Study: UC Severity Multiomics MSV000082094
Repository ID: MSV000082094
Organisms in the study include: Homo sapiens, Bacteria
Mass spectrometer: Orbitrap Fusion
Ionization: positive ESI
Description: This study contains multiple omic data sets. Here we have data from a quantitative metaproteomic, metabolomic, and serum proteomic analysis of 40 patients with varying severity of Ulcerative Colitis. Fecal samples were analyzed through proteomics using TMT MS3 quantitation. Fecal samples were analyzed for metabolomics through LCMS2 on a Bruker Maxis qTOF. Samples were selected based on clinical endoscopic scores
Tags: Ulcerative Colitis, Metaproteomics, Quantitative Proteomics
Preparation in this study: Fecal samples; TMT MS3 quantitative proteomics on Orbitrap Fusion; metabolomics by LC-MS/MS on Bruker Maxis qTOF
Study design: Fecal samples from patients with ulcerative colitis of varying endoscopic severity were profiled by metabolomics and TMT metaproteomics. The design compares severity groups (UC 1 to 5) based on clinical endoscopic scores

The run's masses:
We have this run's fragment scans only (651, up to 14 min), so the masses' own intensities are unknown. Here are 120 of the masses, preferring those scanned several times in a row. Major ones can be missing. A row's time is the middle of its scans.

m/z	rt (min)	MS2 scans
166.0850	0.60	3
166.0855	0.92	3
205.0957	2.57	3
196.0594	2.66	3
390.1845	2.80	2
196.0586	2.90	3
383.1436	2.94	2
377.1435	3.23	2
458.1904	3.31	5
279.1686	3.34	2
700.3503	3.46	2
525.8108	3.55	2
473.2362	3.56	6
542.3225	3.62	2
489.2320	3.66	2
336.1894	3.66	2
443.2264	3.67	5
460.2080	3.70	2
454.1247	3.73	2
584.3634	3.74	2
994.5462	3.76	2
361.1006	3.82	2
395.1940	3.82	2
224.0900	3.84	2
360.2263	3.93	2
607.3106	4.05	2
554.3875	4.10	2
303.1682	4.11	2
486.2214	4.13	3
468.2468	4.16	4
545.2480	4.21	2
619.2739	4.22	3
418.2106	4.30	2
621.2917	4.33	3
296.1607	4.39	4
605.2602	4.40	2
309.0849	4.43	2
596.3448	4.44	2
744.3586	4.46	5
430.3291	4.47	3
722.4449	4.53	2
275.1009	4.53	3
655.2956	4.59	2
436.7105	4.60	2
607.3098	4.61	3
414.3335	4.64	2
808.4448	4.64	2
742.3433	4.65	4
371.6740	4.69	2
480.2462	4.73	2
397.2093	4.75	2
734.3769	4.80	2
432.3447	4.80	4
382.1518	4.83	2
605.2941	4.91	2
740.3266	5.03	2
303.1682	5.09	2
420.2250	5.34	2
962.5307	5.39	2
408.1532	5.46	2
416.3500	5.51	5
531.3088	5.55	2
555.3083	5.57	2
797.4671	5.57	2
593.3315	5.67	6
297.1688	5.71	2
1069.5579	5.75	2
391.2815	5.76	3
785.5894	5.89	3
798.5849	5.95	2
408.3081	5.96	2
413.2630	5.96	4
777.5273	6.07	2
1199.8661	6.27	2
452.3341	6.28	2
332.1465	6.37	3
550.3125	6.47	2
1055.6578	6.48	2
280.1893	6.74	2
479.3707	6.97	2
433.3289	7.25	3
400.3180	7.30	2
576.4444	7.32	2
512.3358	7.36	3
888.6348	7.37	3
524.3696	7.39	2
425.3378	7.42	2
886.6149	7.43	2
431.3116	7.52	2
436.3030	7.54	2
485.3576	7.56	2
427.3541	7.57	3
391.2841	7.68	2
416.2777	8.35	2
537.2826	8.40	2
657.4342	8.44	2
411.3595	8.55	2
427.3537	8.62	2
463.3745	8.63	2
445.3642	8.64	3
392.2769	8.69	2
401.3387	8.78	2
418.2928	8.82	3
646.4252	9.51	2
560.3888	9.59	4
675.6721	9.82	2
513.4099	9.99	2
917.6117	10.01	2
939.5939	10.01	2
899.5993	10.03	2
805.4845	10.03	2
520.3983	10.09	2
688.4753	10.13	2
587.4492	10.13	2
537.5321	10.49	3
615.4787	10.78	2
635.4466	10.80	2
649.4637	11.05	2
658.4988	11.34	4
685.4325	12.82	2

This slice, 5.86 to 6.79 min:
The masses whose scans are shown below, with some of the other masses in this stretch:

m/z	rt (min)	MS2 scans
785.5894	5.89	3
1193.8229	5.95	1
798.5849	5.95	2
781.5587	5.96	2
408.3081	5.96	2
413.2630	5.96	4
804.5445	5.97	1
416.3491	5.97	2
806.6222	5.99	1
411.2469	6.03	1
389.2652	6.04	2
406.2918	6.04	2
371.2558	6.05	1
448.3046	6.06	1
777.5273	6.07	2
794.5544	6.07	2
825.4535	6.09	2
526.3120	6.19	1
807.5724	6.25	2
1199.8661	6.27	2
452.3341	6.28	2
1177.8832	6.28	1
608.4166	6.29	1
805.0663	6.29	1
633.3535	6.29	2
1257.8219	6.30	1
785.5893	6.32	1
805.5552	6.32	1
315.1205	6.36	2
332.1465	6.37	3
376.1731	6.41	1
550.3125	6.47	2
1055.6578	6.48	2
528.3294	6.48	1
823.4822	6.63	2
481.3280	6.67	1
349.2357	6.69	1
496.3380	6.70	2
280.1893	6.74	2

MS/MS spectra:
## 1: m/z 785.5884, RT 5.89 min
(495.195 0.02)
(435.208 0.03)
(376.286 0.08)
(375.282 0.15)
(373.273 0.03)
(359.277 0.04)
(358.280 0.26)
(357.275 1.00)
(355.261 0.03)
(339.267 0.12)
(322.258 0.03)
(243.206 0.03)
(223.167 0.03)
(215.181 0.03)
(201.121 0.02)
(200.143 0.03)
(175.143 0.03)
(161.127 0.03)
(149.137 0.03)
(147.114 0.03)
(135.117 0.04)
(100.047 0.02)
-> Ion formula C48H81O8+; adduct and structure open. This scan alone may not settle the call. (p = 0.97).
Peak formulas, by exact mass: 357.275 C24H37O2+ | 339.267 C24H35O+ | 135.117 C10H15+

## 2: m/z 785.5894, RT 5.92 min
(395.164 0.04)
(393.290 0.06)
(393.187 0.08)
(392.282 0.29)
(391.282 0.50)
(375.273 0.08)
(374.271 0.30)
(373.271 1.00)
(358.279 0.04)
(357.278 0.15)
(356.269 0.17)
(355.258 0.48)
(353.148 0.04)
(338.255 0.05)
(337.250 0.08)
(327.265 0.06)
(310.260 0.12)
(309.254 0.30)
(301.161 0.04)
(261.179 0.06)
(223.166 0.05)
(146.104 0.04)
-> Ion formula probably C48H81O8+. (p = 0.58).
Peak formulas, by exact mass: 393.187 C21H29O7+ | 391.282 C24H39O4+ | 373.271 C24H37O3+ | 357.278 C24H37O2+ | 356.269 C24H36O2+• | 337.250 C24H33O+ | 327.265 C23H35O+

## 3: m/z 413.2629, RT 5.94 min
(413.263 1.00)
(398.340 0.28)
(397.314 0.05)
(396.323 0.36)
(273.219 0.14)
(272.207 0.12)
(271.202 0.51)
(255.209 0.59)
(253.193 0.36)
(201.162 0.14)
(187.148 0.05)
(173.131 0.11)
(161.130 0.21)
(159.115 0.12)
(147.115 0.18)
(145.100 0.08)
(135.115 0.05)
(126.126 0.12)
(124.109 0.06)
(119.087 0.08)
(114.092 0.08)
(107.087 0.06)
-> Ion formula probably C24H38NaO4+. This scan alone may not settle the call. (p = 0.75).
Peak formulas, by exact mass: 413.263 C24H38NaO4+ precursor | 271.202 C17H28NaO+ | 187.148 C14H19+ | 159.115 C12H15+ | 147.115 C11H15+ | 145.100 C11H13+
Candidates for C24H38O4 [M+Na]+, with the chance of each: Apocholic acid, CC(CCC(=O)O)C1CCC2=C3CCC4CC(O)CCC4(C)C3CC(O)C21C 0.18 | not listed 0.82

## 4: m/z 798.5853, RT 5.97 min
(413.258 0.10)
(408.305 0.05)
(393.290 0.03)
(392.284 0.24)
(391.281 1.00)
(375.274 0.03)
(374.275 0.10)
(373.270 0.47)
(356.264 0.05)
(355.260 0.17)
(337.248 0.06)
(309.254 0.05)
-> Ion formula probably C48H80NO8+. This ion alone may not settle the call. (p = 0.85).
Peak formulas, by exact mass: 391.281 C24H39O4+ | 373.270 C24H37O3+ | 355.260 C24H35O2+

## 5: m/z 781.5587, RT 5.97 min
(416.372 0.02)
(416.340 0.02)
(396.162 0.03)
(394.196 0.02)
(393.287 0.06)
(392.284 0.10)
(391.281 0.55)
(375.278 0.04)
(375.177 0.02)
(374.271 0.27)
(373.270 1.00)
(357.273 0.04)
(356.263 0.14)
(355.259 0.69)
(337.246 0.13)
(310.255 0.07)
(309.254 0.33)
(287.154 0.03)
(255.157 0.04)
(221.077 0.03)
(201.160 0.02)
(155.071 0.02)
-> Ion formula C48H77O8+; adduct and structure open. This scan alone may not settle the call. (p = 0.94).
Peak formulas, by exact mass: 391.281 C24H39O4+ | 373.270 C24H37O3+ | 355.259 C24H35O2+ | 255.157 C14H23O4+

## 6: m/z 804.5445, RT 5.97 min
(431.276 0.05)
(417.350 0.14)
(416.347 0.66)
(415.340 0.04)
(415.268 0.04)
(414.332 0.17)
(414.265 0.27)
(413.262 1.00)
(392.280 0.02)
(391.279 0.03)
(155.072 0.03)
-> Ion formula probably C48H76NaO8+. The selected precursor is its M+1 isotope peak. (p = 0.67)

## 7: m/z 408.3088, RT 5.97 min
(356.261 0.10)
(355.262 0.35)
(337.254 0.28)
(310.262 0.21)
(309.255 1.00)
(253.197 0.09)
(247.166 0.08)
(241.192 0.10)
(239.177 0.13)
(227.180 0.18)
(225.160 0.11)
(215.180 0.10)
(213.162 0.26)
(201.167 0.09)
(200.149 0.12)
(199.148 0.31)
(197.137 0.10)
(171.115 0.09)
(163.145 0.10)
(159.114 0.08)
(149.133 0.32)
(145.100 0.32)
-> [M+NH4]+ of C24H38O4; best candidate, uncertain: 12-Ketolithocholic acid, CC(CCC(=O)O)C1CCC2C3CCC4CC(O)CCC4(C)C3CC(=O)C12C. (p = 0.55).
Peak formulas, by exact mass: 355.262 C24H35O2+ (2 H2O + NH3 lost) | 337.254 C24H33O+ | 309.255 C23H33+ | 213.162 C16H21+ | 199.148 C15H19+ | 149.133 C11H17+ | 145.100 C11H13+
Candidates for C24H38O4 [M+NH4]+, with the chance of each: 12-Ketolithocholic acid, CC(CCC(=O)O)C1CCC2C3CCC4CC(O)CCC4(C)C3CC(=O)C12C 0.55 | 7beta-Hydroxy-12-oxo-5beta-cholan-24-oic Acid, CC(CCC(=O)O)C1CCC2C3C(O)CC4CCCCC4(C)C3CC(=O)C12C 0.06 | 7alpha-hydroxy-3-oxo-5beta-cholan-24-oate, CC(CCC(=O)O)C1CCC2C3C(O)CC4CC(=O)CCC4(C)C3CCC12C 0.06 | not listed 0.33

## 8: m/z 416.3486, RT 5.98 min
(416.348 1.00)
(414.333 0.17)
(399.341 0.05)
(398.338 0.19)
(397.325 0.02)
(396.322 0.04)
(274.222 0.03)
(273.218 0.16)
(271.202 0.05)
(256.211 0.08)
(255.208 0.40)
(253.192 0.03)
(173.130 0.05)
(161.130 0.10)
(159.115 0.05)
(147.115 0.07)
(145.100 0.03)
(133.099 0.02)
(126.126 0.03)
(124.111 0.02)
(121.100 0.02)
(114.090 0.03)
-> Precursor loses H2O to 398.338. Low-mass fragments fit 126.126 C8H16N+. No confident formula. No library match.

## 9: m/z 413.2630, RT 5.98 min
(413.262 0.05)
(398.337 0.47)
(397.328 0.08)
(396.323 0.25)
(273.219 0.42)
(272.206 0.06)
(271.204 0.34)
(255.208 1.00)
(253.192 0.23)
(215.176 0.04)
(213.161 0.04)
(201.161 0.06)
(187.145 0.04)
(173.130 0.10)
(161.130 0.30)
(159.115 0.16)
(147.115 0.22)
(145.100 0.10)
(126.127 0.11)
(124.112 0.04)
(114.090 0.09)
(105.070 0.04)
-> Comes out with scan 7, and the two masses fit one molecule, C24H38O4, as [M+NH4]+ there and [M+Na]+ here. [M+Na]+ of C24H38O4; best candidate, uncertain: 12-Ketolithocholic acid, CC(CCC(=O)O)C1CCC2C3CCC4CC(O)CCC4(C)C3CC(=O)C12C. This ion alone may not settle the call. (p = 0.54).
Peak formulas, by exact mass: 413.262 C24H38NaO4+ precursor | 159.115 C12H15+ | 145.100 C11H13+

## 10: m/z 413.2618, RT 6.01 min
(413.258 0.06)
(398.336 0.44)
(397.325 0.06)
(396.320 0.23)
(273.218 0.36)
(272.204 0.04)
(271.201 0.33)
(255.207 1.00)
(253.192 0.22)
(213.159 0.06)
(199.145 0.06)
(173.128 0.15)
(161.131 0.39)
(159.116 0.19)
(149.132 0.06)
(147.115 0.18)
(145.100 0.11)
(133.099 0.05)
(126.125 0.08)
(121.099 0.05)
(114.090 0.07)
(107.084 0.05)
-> Elutes with scan 7, and the two masses fit one molecule, C24H38O4, as [M+NH4]+ there and [M+Na]+ here. [M+Na]+ of C24H38O4; a weak lead is 12-Ketolithocholic acid, CC(CCC(=O)O)C1CCC2C3CCC4CC(O)CCC4(C)C3CC(=O)C12C or something close to it. This ion alone may not settle the call. (p = 0.70).
Peak formulas, by exact mass: 273.218 C17H30NaO+ | 271.201 C17H28NaO+ | 159.116 C12H15+ | 149.132 C11H17+ | 145.100 C11H13+ | 107.084 C8H11+

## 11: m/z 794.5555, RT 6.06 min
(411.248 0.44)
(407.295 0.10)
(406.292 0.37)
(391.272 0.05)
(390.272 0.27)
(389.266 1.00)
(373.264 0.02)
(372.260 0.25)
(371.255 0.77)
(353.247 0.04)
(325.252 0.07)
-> Ion formula probably C48H76NO8+. This ion alone may not settle the call. (p = 0.54).
Peak formulas, by exact mass: 406.292 C24H40NO4+ | 389.266 C24H37O4+ | 371.255 C24H35O3+ | 353.247 C24H33O2+ | 325.252 C23H33O+

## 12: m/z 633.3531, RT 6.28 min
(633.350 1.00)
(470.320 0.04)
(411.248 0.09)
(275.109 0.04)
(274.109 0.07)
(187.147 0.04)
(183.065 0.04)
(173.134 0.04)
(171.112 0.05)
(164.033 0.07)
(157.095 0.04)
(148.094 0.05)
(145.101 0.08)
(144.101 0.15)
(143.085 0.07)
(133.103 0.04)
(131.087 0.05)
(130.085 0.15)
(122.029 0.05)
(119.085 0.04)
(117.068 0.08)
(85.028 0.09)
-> Low-mass fragments fit 145.101 C11H13+, 143.085 C11H11+, 119.085 C9H11+, 85.028 C4H5O2+. No confident formula. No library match.

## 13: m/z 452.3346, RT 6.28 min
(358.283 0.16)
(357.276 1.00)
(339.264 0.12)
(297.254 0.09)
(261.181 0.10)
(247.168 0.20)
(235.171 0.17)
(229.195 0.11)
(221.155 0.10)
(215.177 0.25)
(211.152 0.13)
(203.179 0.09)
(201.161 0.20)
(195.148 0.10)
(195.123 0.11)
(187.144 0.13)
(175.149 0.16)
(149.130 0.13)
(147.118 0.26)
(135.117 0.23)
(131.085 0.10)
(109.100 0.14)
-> [M+NH4]+ of C26H42O5; a weak lead is CC(=O)OC1CCC2(C)C(CCC3C2CC(O)C2(C)C(C(C)CCC(=O)O)CCC32)C1 or something close to it. (p = 0.51). Class: Steroids and steroid derivatives.
Peak formulas, by exact mass: 358.283 C24H38O2+• | 357.276 C24H37O2+ | 339.264 C24H35O+ | 247.168 C16H23O2+ | 229.195 C17H25+ | 215.177 C16H23+ | 203.179 C15H23+ | 195.123 C8H19O5+ | 135.117 C10H15+ | 131.085 C10H11+ | 109.100 C8H13+
Candidates for C26H42O5 [M+NH4]+, with the chance of each: CC(=O)OC1CCC2(C)C(CCC3C2CC(O)C2(C)C(C(C)CCC(=O)O)CCC32)C1 0.29 | CC(=O)OC1CC2C(CCC3CC(O)CCC32C)C2CCC(C(C)CCC(=O)O)C12C 0.13 | CC(=O)OC1CCC2(C)C(C1)CC(O)C1C2CCC2(C)C(C(C)CCC(=O)O)CCC12 0.10 | CC(=O)OC1CC2CC(O)CCC2(C)C2CCC3(C)C(C(C)CCC(=O)O)CCC3C12 0.05 | CC(=O)OC1CCC2(C)C3CCC4(C)C(C(C)CCC(=O)O)CCC4C3CCC2(O)C1 0.05 | not listed 0.38

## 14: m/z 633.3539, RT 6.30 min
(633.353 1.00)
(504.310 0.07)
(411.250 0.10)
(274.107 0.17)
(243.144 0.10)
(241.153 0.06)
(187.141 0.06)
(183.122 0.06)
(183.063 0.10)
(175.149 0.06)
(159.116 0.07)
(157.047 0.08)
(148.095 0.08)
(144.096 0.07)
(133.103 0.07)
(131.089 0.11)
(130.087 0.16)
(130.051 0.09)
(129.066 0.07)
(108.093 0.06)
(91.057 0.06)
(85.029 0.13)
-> Precursor loses C5H7NO3 to 504.310. Low-mass fragments fit 148.095 C6H14NO3+, 85.029 C4H5O2+. No confident formula. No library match.

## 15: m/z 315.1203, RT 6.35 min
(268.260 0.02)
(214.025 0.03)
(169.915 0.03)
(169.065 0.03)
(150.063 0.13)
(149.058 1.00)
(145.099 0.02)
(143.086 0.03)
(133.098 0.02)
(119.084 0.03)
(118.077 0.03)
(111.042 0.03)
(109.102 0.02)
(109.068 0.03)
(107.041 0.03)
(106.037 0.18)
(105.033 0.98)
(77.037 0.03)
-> [M+H]+ of C18H18O5, probably Diethylene glycol dibenzoate, O=C(OCCOCCOC(=O)c1ccccc1)c1ccccc1. (p = 0.81).
Peak formulas, by exact mass: 149.058 C9H9O2+ (piece *CCOC(=O)c1ccccc1) | 105.033 C7H5O+ benzoyl
Candidates for C18H18O5 [M+H]+, with the chance of each: Diethylene glycol dibenzoate, O=C(OCCOCCOC(=O)c1ccccc1)c1ccccc1 0.81 | not listed 0.19

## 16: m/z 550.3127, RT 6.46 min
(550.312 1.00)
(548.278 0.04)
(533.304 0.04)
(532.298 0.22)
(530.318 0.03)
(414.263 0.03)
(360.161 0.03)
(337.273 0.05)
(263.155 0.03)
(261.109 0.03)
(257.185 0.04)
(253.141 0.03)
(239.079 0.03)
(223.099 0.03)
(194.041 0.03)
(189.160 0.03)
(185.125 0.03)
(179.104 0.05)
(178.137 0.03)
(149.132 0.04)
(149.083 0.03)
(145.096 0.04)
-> Ion formula probably C31H45NNaO6+. This scan alone may not settle the call. (p = 0.72).
Peak formulas, by exact mass: 550.312 C31H45NNaO6+ precursor | 532.298 C31H43NNaO5+ (H2O lost) | 337.273 C21H37O3+ | 261.109 C13H18NaO4+ | 257.185 C16H26NaO+ | 239.079 C11H13NO5+• | 223.099 C15H13NO+• | 194.041 C7H9NNaO4+ | 179.104 C9H16NaO2+ | 149.132 C11H17+ | 149.083 C9H11NO+•

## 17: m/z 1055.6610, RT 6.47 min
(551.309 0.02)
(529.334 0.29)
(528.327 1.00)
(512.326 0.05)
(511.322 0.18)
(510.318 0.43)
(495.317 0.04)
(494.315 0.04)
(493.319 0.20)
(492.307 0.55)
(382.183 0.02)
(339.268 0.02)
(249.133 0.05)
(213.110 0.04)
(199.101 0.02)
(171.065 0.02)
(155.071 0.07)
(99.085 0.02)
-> Ion formula probably C62H91N2O12+. (p = 0.72).
Peak formulas, by exact mass: 510.318 C31H44NO5+ | 493.319 C34H41N2O+ | 492.307 C31H42NO4+ | 249.133 C11H21O6+
Candidates for C31H45NO6 [2M+H]+, with the chance of each: CC(CCC(=O)Nc1ccc(O)c(C(=O)O)c1)C1CCC2C3C(O)CC4CC(O)CCC4(C)C3CCC12C 0.12 | CC(CCC(=O)Nc1ccc(O)c(C(=O)O)c1)C1CCC2C3CCC4CC(O)CCC4(C)C3CC(O)C12C (in silico) 0.10 | CC(C(CC(=O)O)OC(=O)c1cc(N)ccc1O)C1CCC2C3C(O)CC4CCCCC4(C)C3CCC12C 0.04 | not listed 0.74

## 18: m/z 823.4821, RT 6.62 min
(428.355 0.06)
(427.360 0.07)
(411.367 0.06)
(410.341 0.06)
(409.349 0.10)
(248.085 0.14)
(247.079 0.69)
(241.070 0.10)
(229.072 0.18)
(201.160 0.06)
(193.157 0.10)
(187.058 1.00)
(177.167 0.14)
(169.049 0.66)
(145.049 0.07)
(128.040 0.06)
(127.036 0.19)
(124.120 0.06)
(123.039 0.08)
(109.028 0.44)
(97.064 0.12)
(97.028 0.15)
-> Ion formula probably C44H71O14+. (p = 0.55).
Peak formulas, by exact mass: 247.079 C10H15O7+ | 241.070 C11H13O6+ | 193.157 C13H21O+ | 187.058 C8H11O5+ | 169.049 C8H9O4+ | 145.049 C6H9O4+ | 109.028 C6H5O2+ | 97.064 C6H9O+ | 97.028 C5H5O2+

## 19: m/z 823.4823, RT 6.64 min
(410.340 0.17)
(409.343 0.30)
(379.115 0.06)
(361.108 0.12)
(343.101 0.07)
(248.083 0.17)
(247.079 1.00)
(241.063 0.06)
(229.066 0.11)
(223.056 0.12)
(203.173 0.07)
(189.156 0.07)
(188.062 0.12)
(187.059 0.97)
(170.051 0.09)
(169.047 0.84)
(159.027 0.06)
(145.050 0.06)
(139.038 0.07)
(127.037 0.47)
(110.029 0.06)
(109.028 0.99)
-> Ion formula probably C44H71O14+. (p = 0.53).
Peak formulas, by exact mass: 409.343 C29H45O+ | 379.115 C22H19O6+ | 361.108 C22H17O5+ | 343.101 C15H19O9+ | 247.079 C10H15O7+ | 187.059 C8H11O5+ | 145.050 C6H9O4+ | 139.038 C7H7O3+ | 109.028 C6H5O2+

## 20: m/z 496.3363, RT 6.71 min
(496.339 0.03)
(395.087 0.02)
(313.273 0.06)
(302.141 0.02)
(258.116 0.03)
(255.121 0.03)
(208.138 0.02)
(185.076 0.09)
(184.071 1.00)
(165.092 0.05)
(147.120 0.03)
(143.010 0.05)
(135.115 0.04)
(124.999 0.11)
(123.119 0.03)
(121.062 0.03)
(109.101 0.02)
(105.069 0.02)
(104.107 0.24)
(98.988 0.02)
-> lysophosphatidylcholine; LPC 16:0; C24H50NO7P; [M+H]+.
Peak formulas, by exact mass: 496.339 C24H51NO7P+ precursor | 313.273 C19H37O3+ | 143.010 C2H8O5P+ | 124.999 C2H6O4P+ | 104.107 C5H14NO+

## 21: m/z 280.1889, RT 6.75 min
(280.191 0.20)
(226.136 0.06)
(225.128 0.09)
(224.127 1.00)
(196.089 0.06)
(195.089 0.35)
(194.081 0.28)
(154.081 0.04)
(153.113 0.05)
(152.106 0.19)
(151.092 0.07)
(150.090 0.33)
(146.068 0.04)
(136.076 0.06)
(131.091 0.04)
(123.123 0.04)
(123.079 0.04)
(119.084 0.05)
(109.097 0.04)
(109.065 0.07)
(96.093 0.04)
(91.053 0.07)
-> C16H26NO3+; most likely C16H25NO3 as [M+H]+. No structure assigned. (p = 0.91).
Peak formulas, by exact mass: 280.191 C16H26NO3+ precursor | 224.127 C12H18NO3+ (C4H8 lost) | 195.089 C10H13NO3+• | 194.081 C10H12NO3+ (C6H14 lost) | 152.106 C9H14NO+ | 150.090 C9H12NO+ | 136.076 C8H10NO+ | 119.084 C9H11+ | 109.065 C7H9O+ | 91.053 C7H7+

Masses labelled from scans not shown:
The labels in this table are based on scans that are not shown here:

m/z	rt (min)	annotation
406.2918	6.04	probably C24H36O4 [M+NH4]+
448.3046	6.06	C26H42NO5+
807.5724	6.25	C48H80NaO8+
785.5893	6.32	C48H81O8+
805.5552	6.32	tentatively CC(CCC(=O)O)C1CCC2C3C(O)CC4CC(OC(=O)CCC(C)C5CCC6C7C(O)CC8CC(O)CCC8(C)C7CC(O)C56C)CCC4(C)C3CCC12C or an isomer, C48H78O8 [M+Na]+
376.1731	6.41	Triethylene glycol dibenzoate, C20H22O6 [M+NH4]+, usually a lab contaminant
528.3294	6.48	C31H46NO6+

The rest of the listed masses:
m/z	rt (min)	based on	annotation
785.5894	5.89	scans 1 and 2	probably C48H81O8+
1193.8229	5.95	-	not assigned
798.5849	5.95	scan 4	tentatively C48H80NO8+
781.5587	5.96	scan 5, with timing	probably [2M+H]+ of the molecule that gives 408.3081 (tentatively 12-Ketolithocholic acid)
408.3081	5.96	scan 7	tentatively 12-Ketolithocholic acid, C24H38O4 [M+NH4]+
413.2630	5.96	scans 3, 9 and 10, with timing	probably [M+Na]+ of the molecule that gives 408.3081 (tentatively 12-Ketolithocholic acid)
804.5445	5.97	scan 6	perhaps an isotope peak of C48H76NaO8+
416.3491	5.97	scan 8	not assigned
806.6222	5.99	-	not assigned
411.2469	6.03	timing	probably [M+Na]+ of the molecule that gives 406.2918 (C24H36O4)
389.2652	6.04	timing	probably [M+H]+ of the molecule that gives 406.2918 (C24H36O4)
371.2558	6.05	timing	probably [M+H-H2O]+ of the molecule that gives 406.2918 (C24H36O4)
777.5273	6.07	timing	probably [2M+H]+ of the molecule that gives 406.2918 (C24H36O4)
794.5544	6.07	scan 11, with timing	probably [2M+NH4]+ of the molecule that gives 406.2918 (C24H36O4)
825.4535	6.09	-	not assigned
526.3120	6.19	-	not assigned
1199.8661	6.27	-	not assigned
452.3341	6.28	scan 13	tentatively CC(=O)OC1CCC2(C)C(CCC3C2CC(O)C2(C)C(C(C)CCC(=O)O)CCC32)C1 or an isomer, C26H42O5 [M+NH4]+
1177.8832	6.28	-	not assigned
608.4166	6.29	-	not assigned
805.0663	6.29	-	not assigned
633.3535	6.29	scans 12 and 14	not assigned
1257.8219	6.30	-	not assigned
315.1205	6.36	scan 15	likely Diethylene glycol dibenzoate, C18H18O5 [M+H]+, usually a lab contaminant
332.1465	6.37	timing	probably [M+NH4]+ of the molecule that gives 315.1205 (likely Diethylene glycol dibenzoate), usually a lab contaminant
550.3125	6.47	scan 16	tentatively C31H45NNaO6+
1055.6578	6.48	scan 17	tentatively C62H91N2O12+
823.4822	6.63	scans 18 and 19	tentatively C44H71O14+
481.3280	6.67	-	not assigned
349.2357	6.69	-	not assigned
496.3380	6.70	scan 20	LPC 16:0, C24H50NO7P [M+H]+
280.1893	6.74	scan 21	probably C16H25NO3 [M+H]+

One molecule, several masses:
- At 5.96 min, 3 masses probably come from one molecule, tentatively 12-Ketolithocholic acid (C24H38O4): 408.3081 [M+NH4]+, 413.2630 [M+Na]+ and 781.5587 [2M+H]+.
- At 6.04 min, 6 masses probably come from one molecule, C24H36O4: 406.2918 [M+NH4]+, 389.2652 [M+H]+, 411.2469 [M+Na]+, 371.2558 [M+H-H2O]+, 777.5273 [2M+H]+ and 794.5544 [2M+NH4]+.
- At 6.36 min, 2 masses probably come from one molecule, likely Diethylene glycol dibenzoate (C18H18O5), usually a lab contaminant: 315.1205 [M+H]+ and 332.1465 [M+NH4]+.